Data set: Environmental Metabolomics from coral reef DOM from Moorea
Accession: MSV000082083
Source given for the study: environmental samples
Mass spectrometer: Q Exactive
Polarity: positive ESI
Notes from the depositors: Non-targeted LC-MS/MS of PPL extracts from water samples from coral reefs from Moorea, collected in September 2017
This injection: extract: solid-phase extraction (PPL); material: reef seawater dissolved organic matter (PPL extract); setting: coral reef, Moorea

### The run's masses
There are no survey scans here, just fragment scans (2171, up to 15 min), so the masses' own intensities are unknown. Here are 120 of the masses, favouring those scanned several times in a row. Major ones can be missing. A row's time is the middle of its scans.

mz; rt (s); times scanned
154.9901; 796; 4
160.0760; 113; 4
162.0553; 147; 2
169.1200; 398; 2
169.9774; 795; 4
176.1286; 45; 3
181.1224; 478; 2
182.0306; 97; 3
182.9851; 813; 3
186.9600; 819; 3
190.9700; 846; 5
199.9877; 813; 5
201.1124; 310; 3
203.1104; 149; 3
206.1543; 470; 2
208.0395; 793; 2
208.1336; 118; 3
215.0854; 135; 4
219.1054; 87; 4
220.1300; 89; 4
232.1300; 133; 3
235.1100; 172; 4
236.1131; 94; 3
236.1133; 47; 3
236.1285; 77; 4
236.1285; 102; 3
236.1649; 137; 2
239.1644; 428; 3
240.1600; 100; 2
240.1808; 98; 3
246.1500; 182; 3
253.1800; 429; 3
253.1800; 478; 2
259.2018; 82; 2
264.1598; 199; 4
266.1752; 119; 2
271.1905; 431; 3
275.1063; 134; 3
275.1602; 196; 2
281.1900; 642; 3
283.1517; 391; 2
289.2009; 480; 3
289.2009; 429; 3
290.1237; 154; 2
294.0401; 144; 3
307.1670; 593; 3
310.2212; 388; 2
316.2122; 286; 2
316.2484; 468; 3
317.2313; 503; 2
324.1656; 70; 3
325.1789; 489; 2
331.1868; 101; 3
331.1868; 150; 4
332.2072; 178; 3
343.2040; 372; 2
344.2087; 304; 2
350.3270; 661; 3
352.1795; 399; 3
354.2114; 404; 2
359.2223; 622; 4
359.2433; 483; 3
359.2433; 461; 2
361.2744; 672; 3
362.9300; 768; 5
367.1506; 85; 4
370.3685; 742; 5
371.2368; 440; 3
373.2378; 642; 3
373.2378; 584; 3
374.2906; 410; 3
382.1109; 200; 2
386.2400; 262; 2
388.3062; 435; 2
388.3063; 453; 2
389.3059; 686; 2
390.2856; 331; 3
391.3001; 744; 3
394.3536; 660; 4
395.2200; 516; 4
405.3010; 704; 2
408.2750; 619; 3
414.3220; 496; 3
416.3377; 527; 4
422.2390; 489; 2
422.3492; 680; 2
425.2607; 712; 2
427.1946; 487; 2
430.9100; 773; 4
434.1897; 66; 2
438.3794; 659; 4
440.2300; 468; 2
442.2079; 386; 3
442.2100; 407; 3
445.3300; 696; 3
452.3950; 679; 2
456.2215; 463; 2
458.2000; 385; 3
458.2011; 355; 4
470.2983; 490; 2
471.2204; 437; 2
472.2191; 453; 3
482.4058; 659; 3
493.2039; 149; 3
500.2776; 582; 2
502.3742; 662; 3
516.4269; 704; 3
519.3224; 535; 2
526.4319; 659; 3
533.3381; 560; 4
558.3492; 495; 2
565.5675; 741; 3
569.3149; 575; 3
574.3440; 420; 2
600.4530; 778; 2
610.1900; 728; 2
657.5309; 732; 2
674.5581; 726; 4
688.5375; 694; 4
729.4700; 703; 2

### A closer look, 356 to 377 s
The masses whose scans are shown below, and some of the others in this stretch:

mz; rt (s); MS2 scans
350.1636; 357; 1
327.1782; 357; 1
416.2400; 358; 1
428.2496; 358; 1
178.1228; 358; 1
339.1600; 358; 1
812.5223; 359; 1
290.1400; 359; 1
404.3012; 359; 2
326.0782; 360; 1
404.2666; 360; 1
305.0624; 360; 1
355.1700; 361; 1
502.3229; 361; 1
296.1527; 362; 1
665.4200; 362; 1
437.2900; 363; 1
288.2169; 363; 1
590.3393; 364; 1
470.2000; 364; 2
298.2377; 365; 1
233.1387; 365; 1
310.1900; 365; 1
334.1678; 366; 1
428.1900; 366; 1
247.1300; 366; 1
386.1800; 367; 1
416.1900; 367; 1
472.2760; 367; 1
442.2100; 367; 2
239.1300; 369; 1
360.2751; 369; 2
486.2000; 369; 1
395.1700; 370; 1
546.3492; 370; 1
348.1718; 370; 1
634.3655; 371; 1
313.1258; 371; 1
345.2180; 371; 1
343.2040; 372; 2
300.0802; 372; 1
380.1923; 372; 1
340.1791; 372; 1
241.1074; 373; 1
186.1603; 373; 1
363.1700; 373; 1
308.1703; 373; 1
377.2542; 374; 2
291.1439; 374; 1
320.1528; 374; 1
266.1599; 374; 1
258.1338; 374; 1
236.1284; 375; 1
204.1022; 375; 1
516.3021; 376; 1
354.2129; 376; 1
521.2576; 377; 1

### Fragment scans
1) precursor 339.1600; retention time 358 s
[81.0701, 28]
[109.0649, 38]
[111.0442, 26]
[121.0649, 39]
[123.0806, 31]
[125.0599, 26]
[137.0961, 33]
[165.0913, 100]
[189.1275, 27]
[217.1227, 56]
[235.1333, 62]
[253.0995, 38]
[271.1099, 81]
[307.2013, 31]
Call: By mass alone: 137.0961 C9H13O+, 125.0599 C7H9O2+, 123.0806 C8H11O+, 121.0649 C8H9O+, 111.0442 C6H7O2+, 109.0649 C7H9O+, 81.0701 C6H9+.

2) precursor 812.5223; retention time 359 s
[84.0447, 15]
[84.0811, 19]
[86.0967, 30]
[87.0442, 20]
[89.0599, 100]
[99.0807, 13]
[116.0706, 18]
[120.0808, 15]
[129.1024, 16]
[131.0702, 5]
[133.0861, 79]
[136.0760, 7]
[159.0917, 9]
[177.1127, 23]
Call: Best ion formula, uncertain: C36H78NO18+.
Peak formulas, by exact mass:
  87.0442 C4H7O2+
  89.0599 C4H9O2+
  99.0807 C6H11O+
  131.0702 C6H11O3+
  133.0861 C6H13O3+
  177.1127 C8H17O4+

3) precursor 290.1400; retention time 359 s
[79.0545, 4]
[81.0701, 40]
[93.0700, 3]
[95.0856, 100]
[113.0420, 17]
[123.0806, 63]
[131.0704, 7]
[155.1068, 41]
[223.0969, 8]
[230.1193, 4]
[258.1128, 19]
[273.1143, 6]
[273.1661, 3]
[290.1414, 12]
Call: Neutral losses: CH4O to 258.1128. By mass alone: 155.1068 C9H15O2+, 131.0704 C6H11O3+, 123.0806 C8H11O+, 95.0856 C7H11+, 81.0701 C6H9+. Ranked ion formulas (unconfirmed): C16H20NO4+, score 0.29.

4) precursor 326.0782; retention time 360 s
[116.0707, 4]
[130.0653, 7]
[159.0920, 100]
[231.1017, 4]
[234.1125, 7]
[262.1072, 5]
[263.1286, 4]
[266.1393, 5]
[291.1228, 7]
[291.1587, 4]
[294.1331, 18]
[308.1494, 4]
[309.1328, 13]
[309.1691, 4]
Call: By mass alone: 130.0653 C9H8N+.

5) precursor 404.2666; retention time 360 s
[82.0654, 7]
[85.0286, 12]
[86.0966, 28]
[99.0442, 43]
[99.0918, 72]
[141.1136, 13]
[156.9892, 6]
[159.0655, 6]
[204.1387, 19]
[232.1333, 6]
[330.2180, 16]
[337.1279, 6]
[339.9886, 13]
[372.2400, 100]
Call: Best ion formula, uncertain: C21H34N5O3+.
Peak formulas, by exact mass:
  82.0654 C5H8N+
  85.0286 C4H5O2+
  86.0966 C5H12N+
  99.0442 C5H7O2+
  99.0918 C5H11N2+
  141.1136 C6H13N4+
  204.1387 C13H18NO+
  232.1333 C14H18NO2+
  330.2180 C19H28N3O2+
  372.2400 C20H30N5O2+

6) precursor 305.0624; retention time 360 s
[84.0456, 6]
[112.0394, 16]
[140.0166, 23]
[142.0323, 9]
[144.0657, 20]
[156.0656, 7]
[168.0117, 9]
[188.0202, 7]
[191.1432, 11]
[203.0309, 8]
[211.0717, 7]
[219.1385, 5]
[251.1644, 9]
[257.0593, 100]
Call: The ion is C11H17N2O4S2+.
Peak formulas, by exact mass:
  112.0394 C5H6NO2+
  140.0166 C6H6NOS+
  142.0323 C6H8NOS+
  144.0657 C6H10NO3+
  156.0656 C7H10NO3+
  168.0117 C7H6NO2S+
  188.0202 C7H10NOS2+
  203.0309 C7H11N2OS2+
  211.0717 C9H11N2O4+
  257.0593 C10H13N2O4S+

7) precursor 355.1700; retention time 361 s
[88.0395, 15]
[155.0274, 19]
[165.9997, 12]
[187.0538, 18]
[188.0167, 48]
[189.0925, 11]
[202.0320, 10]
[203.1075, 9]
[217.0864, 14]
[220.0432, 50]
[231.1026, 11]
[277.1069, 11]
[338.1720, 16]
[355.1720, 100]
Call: By mass alone: 88.0395 C3H6NO2+.

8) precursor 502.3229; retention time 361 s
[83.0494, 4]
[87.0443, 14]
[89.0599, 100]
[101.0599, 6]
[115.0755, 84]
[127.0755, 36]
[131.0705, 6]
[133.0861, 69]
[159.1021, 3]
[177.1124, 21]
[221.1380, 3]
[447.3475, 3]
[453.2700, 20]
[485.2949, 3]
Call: Likely formula C22H44O11 ([M+NH4]+, ion C22H48NO11+). Class: Organooxygen compounds.
Peak formulas, by exact mass:
  83.0494 C5H7O+
  87.0443 C4H7O2+
  89.0599 C4H9O2+
  101.0599 C5H9O2+
  115.0755 C6H11O2+
  127.0755 C7H11O2+
  131.0705 C6H11O3+
  133.0861 C6H13O3+
  177.1124 C8H17O4+
  453.2700 C21H41O10+

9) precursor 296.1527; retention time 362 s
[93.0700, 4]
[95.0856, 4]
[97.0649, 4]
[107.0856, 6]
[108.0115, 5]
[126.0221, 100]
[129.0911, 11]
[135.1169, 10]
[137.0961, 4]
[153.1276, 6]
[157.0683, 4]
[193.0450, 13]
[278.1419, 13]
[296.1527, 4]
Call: Likely formula C12H25NO5S ([M+H]+, ion C12H26NO5S+).
Peak formulas, by exact mass:
  93.0700 C7H9+
  107.0856 C8H11+
  108.0115 C2H6NO2S+
  126.0221 C2H8NO3S+
  129.0911 C7H13O2+
  135.1169 C10H15+
  153.1276 C10H17O+
  278.1419 C12H24NO4S+
  296.1527 C12H26NO5S+ precursor

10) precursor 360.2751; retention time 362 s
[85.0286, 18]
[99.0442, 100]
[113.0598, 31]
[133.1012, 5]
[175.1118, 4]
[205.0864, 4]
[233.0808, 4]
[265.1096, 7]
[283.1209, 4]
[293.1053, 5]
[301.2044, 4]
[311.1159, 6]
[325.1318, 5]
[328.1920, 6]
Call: The ion is C19H38NO5+.
Peak formulas, by exact mass:
  85.0286 C4H5O2+
  99.0442 C5H7O2+
  113.0598 C6H9O2+
  133.1012 C10H13+
  175.1118 C12H15O+

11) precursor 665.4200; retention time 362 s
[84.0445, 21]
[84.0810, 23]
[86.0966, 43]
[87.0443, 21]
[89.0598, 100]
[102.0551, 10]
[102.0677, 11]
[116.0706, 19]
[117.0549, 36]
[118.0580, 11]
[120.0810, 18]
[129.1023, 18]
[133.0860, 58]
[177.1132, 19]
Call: By mass alone: 133.0860 C6H13O3+, 129.1023 C6H13N2O+, 120.0810 C8H10N+, 117.0549 C5H9O3+, 116.0706 C5H10NO2+, 102.0551 C4H8NO2+, 89.0598 C4H9O2+, 87.0443 C4H7O2+, 86.0966 C5H12N+, 84.0810 C5H10N+, 84.0445 C4H6NO+. Commonly read as 133.0860 (polyethylene glycol unit), 120.0810 (phenylalanine immonium), 89.0598 (polyethylene glycol unit), though other structures fit. Ranked ion formulas (unconfirmed): C28H57N8O10+, score 0.12.

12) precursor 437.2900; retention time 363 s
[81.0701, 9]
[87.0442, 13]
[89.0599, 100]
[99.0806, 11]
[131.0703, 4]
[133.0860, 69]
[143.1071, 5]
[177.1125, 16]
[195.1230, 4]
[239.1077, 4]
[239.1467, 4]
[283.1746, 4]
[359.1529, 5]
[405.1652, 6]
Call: Best ion formula, uncertain: C25H41O6+. A better scan would help confirm this.
Peak formulas, by exact mass:
  81.0701 C6H9+
  87.0442 C4H7O2+
  99.0806 C6H11O+
  131.0703 C6H11O3+
  143.1071 C8H15O2+
  195.1230 C8H19O5+
  239.1077 C16H15O2+

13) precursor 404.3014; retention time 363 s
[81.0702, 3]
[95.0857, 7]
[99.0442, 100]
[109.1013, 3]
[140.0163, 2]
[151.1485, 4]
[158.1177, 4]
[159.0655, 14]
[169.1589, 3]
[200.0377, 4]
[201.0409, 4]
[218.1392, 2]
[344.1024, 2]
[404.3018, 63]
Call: Ranked ion formulas (unconfirmed): C21H42NO6+, score 0.52. Assuming C21H42NO6+: assigned ions: 159.0655 C7H11O4+, 99.0442 C5H7O2+, 95.0857 C7H11+.

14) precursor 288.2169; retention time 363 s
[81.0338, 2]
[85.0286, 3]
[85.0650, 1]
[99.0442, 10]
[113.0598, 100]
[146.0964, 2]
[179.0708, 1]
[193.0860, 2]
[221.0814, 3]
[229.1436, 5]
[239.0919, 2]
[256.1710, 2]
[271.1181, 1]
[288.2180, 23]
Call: The ion is C15H30NO4+.
Peak formulas, by exact mass:
  99.0442 C5H7O2+
  113.0598 C6H9O2+
  229.1436 C12H21O4+
  288.2180 C15H30NO4+ precursor

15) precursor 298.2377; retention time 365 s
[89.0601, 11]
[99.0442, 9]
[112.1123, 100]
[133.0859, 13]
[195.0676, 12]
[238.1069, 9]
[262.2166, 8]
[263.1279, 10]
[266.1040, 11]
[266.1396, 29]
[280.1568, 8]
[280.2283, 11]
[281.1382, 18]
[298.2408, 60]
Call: Likely formula C17H31NO3 ([M+H]+, ion C17H32NO3+).
Peak formulas, by exact mass:
  99.0442 C5H7O2+
  112.1123 C7H14N+
  262.2166 C17H28NO+
  280.2283 C17H30NO2+
  298.2408 C17H32NO3+ precursor

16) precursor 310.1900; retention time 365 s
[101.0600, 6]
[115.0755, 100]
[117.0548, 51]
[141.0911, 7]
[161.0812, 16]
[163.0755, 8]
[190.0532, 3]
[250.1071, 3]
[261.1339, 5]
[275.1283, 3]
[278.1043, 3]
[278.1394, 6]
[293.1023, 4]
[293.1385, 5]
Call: By mass alone: 117.0548 C5H9O3+, 115.0755 C6H11O2+, 101.0600 C5H9O2+.

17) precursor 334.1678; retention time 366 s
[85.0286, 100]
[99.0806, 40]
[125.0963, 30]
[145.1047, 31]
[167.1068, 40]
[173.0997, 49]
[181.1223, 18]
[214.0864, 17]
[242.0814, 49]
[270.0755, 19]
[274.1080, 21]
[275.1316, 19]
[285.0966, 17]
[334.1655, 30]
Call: Best ion formula, uncertain: C15H28NO5S+. A better scan would help confirm this.
Peak formulas, by exact mass:
  85.0286 C4H5O2+
  99.0806 C6H11O+
  125.0963 C8H13O+
  145.1047 C8H17S+
  167.1068 C10H15O2+
  173.0997 C9H17OS+
  181.1223 C11H17O2+
  275.1316 C13H23O4S+
  334.1655 C15H28NO5S+ precursor

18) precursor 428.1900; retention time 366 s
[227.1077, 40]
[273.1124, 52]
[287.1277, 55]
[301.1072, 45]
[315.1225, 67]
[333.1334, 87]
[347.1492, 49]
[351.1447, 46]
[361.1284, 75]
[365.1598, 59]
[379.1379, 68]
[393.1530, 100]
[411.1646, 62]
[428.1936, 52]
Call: The ion is C20H30NO9+.
Peak formulas, by exact mass:
  227.1077 C15H15O2+
  287.1277 C17H19O4+
  301.1072 C17H17O5+
  315.1225 C18H19O5+
  333.1334 C18H21O6+
  347.1492 C19H23O6+
  351.1447 C18H23O7+
  361.1284 C19H21O7+
  365.1598 C19H25O7+
  379.1379 C19H23O8+
  411.1646 C20H27O9+
  428.1936 C20H30NO9+ precursor

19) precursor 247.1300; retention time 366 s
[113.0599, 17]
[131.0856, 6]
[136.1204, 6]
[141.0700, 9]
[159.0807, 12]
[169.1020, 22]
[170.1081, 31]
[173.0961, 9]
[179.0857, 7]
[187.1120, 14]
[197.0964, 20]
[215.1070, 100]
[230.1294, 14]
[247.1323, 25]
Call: By mass alone: 113.0599 C6H9O2+.

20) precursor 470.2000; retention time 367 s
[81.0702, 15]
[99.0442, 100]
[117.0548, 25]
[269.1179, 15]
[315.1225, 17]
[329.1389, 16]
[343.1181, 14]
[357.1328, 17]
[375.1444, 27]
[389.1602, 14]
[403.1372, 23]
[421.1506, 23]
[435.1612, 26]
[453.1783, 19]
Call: Likely formula C22H28O10 ([M+NH4]+, ion C22H32NO10+).
Peak formulas, by exact mass:
  81.0702 C6H9+
  99.0442 C5H7O2+
  117.0548 C5H9O3+
  329.1389 C19H21O5+
  343.1181 C19H19O6+
  357.1328 C20H21O6+
  375.1444 C20H23O7+
  389.1602 C21H25O7+
  421.1506 C21H25O9+

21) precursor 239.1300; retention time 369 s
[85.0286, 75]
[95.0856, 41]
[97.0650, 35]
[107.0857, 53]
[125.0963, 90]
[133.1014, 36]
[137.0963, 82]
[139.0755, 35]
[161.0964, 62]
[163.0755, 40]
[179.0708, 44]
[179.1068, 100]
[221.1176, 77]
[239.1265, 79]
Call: By mass alone: 133.1014 C10H13+, 107.0857 C8H11+, 95.0856 C7H11+, 85.0286 C4H5O2+.

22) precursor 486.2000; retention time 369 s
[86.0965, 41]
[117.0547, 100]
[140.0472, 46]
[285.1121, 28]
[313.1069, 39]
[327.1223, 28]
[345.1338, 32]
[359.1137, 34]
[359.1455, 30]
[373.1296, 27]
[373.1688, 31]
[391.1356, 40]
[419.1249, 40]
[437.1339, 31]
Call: The ion is C22H32NO11+. A better scan would help confirm this.
Peak formulas, by exact mass:
  117.0547 C5H9O3+
  140.0472 C7H8O3+•
  327.1223 C19H19O5+
  345.1338 C19H21O6+
  359.1137 C19H19O7+
  373.1296 C20H21O7+

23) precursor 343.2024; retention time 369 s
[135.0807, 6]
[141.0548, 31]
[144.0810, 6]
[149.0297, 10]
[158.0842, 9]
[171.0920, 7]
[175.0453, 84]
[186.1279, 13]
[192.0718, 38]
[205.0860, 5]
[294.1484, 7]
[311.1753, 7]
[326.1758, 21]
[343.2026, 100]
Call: Best ion formula, uncertain: C20H27N2O3+. A better scan would help confirm this.

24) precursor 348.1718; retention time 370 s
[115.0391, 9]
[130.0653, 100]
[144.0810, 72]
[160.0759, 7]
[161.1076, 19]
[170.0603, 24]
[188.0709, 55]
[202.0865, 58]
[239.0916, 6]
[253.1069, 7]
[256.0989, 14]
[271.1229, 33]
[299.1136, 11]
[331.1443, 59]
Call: Likely formula C21H21N3O2 ([M+H]+, ion C21H22N3O2+). A better scan would help confirm this.
Peak formulas, by exact mass:
  130.0653 C9H8N+
  144.0810 C10H10N+
  160.0759 C10H10NO+
  161.1076 C10H13N2+
  170.0603 C11H8NO+
  188.0709 C11H10NO2+
  202.0865 C12H12NO2+
  256.0989 C18H12N2+•
  271.1229 C19H15N2+
  331.1443 C21H19N2O2+
Ranked candidates for C21H21N3O2 [M+H]+:
  O=C(O)C(Cc1c[nH]c2ccccc12)NCCc1c[nH]c2ccccc12 0.25
  not listed 0.75

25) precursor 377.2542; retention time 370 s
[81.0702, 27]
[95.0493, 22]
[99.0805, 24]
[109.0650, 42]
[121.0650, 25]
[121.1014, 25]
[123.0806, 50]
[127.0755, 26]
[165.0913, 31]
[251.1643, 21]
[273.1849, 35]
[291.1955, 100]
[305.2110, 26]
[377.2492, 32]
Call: Likely formula C19H36O7 ([M+H]+, ion C19H37O7+).
Peak formulas, by exact mass:
  81.0702 C6H9+
  95.0493 C6H7O+
  99.0805 C6H11O+
  109.0650 C7H9O+
  121.0650 C8H9O+
  121.1014 C9H13+
  123.0806 C8H11O+
  127.0755 C7H11O2+
  165.0913 C10H13O2+
  273.1849 C18H25O2+
  291.1955 C18H27O3+
  305.2110 C19H29O3+

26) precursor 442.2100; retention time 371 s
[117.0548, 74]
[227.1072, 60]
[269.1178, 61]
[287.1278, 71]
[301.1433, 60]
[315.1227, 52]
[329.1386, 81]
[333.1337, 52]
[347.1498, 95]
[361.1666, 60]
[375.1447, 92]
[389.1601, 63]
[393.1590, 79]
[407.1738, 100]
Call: Likely formula C21H28O9 ([M+NH4]+, ion C21H32NO9+).
Peak formulas, by exact mass:
  117.0548 C5H9O3+
  227.1072 C15H15O2+
  301.1433 C18H21O4+
  315.1227 C18H19O5+
  329.1386 C19H21O5+
  333.1337 C18H21O6+
  347.1498 C19H23O6+
  375.1447 C20H23O7+
  389.1601 C21H25O7+

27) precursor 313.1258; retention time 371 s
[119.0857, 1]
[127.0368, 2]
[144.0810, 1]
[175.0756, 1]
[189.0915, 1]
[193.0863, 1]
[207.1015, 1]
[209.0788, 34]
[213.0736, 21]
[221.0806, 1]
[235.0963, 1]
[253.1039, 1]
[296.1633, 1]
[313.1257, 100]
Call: [M+Na]+ of C13H22O7; best candidate, uncertain: COC(=O)CC(C)OC(=O)CC(C)OC(=O)CC(C)O.
Peak formulas, by exact mass:
  127.0368 C4H8NaO3+
  209.0788 C9H14NaO4+
  213.0736 C8H14NaO5+
  313.1257 C13H22NaO7+ precursor
Ranked candidates for C13H22O7 [M+Na]+:
  COC(=O)CC(C)OC(=O)CC(C)OC(=O)CC(C)O 0.61
  not listed 0.39

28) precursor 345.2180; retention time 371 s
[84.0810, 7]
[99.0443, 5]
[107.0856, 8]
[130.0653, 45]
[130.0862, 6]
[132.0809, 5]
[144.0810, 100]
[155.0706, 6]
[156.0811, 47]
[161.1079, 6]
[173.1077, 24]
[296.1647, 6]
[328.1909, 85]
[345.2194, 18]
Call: Likely formula C20H28N2O3 ([M+H]+, ion C20H29N2O3+).
Peak formulas, by exact mass:
  84.0810 C5H10N+
  99.0443 C5H7O2+
  107.0856 C8H11+
  130.0653 C9H8N+
  130.0862 C6H12NO2+
  132.0809 C9H10N+
  144.0810 C10H10N+
  155.0706 C8H11O3+
  156.0811 C11H10N+
  161.1079 C10H13N2+
  173.1077 C11H13N2+
  296.1647 C19H22NO2+
  328.1909 C20H26NO3+
  345.2194 C20H29N2O3+ precursor

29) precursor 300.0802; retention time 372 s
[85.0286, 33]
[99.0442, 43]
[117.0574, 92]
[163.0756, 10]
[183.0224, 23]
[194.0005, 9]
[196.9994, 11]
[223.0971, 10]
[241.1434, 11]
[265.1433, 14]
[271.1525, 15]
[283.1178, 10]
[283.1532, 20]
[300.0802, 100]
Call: Best ion formula, uncertain: C15H14N3O2S+.
Peak formulas, by exact mass:
  85.0286 C4H5O2+
  99.0442 C5H7O2+
  117.0574 C8H7N+•
  163.0756 C10H11O2+
  183.0224 C7H7N2O2S+
  300.0802 C15H14N3O2S+ precursor

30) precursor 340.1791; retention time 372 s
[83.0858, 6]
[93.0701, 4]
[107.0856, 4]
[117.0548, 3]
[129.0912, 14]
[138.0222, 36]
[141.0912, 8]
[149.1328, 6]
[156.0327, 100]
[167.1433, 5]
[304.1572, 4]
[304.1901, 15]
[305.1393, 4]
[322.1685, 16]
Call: Likely formula C14H29NO6S ([M+H]+, ion C14H30NO6S+).
Peak formulas, by exact mass:
  83.0858 C6H11+
  129.0912 C7H13O2+
  138.0222 C3H8NO3S+
  141.0912 C8H13O2+
  149.1328 C11H17+
  156.0327 C3H10NO4S+
  167.1433 C11H19O+
  322.1685 C14H28NO5S+

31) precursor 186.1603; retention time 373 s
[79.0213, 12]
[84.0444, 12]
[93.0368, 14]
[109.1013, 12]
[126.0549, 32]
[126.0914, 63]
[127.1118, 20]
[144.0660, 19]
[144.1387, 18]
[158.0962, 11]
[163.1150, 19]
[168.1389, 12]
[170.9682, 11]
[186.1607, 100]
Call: By mass alone: 144.1387 C8H18NO+, 127.1118 C8H15O+, 126.0914 C7H12NO+, 109.1013 C8H13+, 84.0444 C4H6NO+. Commonly read as 84.0444 (glutamate or glutamine fragment), though other structures fit.

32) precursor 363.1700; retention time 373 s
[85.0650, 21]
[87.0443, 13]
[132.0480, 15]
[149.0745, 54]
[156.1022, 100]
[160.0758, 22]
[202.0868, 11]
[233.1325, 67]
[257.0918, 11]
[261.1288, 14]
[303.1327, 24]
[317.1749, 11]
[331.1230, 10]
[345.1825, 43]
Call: By mass alone: 156.1022 C8H14NO2+, 87.0443 C4H7O2+, 85.0650 C5H9O+.

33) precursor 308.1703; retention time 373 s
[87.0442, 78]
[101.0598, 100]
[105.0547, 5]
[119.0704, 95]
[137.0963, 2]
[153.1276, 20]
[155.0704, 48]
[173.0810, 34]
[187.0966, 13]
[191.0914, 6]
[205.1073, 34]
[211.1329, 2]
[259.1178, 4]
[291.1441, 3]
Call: Appears at about the same time as scan 27, and together they fit one molecule, C13H22O7, as [M+Na]+ there and [M+NH4]+ here. [M+NH4]+ of C13H22O7; best candidate, uncertain: COC(=O)CC(C)OC(=O)CC(C)OC(=O)CC(C)O. Class: Carboxylic acids and derivatives.
Peak formulas, by exact mass:
  87.0442 C4H7O2+
  101.0598 C5H9O2+
  105.0547 C4H9O3+
  119.0704 C5H11O3+
  153.1276 C10H17O+
  155.0704 C8H11O3+
  173.0810 C8H13O4+
  187.0966 C9H15O4+
  191.0914 C8H15O5+
  205.1073 C9H17O5+
  259.1178 C12H19O6+
Ranked candidates for C13H22O7 [M+NH4]+:
  COC(=O)CC(C)OC(=O)CC(C)OC(=O)CC(C)O 0.51
  not listed 0.49

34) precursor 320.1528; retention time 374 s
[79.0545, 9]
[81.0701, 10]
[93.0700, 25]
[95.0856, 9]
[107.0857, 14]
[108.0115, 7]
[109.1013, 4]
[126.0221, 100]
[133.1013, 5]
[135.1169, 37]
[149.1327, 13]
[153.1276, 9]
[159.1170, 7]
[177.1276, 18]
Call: The ion is C14H26NO5S+.
Peak formulas, by exact mass:
  79.0545 C6H7+
  81.0701 C6H9+
  93.0700 C7H9+
  95.0856 C7H11+
  107.0857 C8H11+
  108.0115 C2H6NO2S+
  109.1013 C8H13+
  126.0221 C2H8NO3S+
  133.1013 C10H13+
  135.1169 C10H15+
  149.1327 C11H17+
  153.1276 C10H17O+
  159.1170 C12H15+
  177.1276 C12H17O+

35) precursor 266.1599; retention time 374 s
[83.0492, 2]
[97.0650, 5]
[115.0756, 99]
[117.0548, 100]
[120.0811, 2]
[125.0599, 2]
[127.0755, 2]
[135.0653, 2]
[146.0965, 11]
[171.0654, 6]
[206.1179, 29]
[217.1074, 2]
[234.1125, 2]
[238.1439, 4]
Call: Likely formula C11H20O6 ([M+NH4]+, ion C11H24NO6+). A better scan would help confirm this.
Peak formulas, by exact mass:
  97.0650 C6H9O+
  115.0756 C6H11O2+
  117.0548 C5H9O3+
  171.0654 C8H11O4+

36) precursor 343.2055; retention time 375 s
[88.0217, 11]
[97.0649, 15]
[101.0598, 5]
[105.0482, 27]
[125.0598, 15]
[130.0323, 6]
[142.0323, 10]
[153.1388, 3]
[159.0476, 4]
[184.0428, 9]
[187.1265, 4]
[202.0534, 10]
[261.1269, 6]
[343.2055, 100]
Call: Best ion formula, uncertain: C17H31N2O3S+.
Peak formulas, by exact mass:
  88.0217 C3H6NS+
  97.0649 C6H9O+
  101.0598 C5H9O2+
  105.0482 C3H9N2S+
  125.0598 C7H9O2+
  130.0323 C5H8NOS+
  142.0323 C6H8NOS+
  153.1388 C9H17N2+
  159.0476 C7H11O2S+
  184.0428 C8H10NO2S+
  187.1265 C9H19N2S+
  202.0534 C8H12NO3S+
  261.1269 C11H21N2O3S+
  343.2055 C17H31N2O3S+ precursor

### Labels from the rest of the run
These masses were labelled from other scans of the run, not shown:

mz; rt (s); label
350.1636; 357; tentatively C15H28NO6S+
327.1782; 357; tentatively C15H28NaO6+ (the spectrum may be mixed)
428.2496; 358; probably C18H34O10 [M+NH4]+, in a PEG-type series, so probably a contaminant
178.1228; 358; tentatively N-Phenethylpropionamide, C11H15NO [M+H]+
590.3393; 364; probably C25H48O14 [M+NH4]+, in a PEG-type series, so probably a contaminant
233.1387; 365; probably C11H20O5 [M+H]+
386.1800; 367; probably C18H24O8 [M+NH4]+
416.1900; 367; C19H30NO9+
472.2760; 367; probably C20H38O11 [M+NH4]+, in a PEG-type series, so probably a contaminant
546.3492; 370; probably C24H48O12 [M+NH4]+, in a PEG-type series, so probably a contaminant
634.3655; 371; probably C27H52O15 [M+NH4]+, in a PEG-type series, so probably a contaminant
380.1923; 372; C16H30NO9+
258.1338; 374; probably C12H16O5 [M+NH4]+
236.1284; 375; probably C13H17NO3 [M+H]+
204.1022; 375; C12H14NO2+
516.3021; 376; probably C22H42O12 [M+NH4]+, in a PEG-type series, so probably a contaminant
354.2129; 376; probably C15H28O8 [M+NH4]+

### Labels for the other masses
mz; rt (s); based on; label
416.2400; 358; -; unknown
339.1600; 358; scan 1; unknown
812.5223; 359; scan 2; tentatively C36H78NO18+, in a PEG-type series, so probably a contaminant
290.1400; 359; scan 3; unknown
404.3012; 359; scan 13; unknown
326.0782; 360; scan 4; unknown
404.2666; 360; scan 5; tentatively C21H34N5O3+
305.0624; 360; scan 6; C11H17N2O4S2+
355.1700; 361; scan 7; unknown
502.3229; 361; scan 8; probably C22H44O11 [M+NH4]+, in a PEG-type series, so probably a contaminant
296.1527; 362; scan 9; probably C12H25NO5S [M+H]+
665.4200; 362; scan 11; unknown
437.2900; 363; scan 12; tentatively C25H41O6+
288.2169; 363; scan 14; C15H30NO4+
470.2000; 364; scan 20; probably C22H28O10 [M+NH4]+
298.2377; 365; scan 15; probably C17H31NO3 [M+H]+
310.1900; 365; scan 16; unknown
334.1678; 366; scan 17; tentatively C15H28NO5S+
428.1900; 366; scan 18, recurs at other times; C20H30NO9+ (perhaps background, or a peak's tail)
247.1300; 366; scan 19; unknown
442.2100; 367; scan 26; probably C21H28O9 [M+NH4]+
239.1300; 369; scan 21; unknown
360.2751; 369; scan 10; C19H38NO5+
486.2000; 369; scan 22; probably C22H32NO11+
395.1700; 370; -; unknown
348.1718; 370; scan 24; probably C21H21N3O2 [M+H]+
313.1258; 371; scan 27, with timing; probably [M+Na]+ of the molecule that gives 308.1703 (tentatively COC(=O)CC(C)OC(=O)CC(C)OC(=O)CC(C)O)
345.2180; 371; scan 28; probably C20H28N2O3 [M+H]+
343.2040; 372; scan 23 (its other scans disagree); tentatively C20H27N2O3+
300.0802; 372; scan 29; tentatively C15H14N3O2S+
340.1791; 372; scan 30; probably C14H29NO6S [M+H]+
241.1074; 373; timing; probably [M+H]+ of the molecule that gives 258.1338 (C12H16O5)
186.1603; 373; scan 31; unknown
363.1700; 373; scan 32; unknown
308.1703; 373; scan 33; tentatively COC(=O)CC(C)OC(=O)CC(C)OC(=O)CC(C)O, C13H22O7 [M+NH4]+
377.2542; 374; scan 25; probably C19H36O7 [M+H]+
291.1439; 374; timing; probably [M+H]+ of the molecule that gives 308.1703 (tentatively COC(=O)CC(C)OC(=O)CC(C)OC(=O)CC(C)O)
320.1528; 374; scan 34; C14H26NO5S+
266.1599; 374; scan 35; probably C11H20O6 [M+NH4]+
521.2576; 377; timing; probably [M+Na]+ of the molecule that gives 516.3021 (C22H42O12), in a PEG-type series, so probably a contaminant

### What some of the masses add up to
- At 373 s, 3 masses probably come from one molecule, tentatively COC(=O)CC(C)OC(=O)CC(C)OC(=O)CC(C)O (C13H22O7): 308.1703 [M+NH4]+, 291.1439 [M+H]+ and 313.1258 [M+Na]+.
- At 374 s, 2 masses probably come from one molecule, C12H16O5: 258.1338 [M+NH4]+ and 241.1074 [M+H]+.
- At 376 s, 2 masses probably come from one molecule, C22H42O12, in a PEG-type series, so probably a contaminant: 516.3021 [M+NH4]+ and 521.2576 [M+Na]+.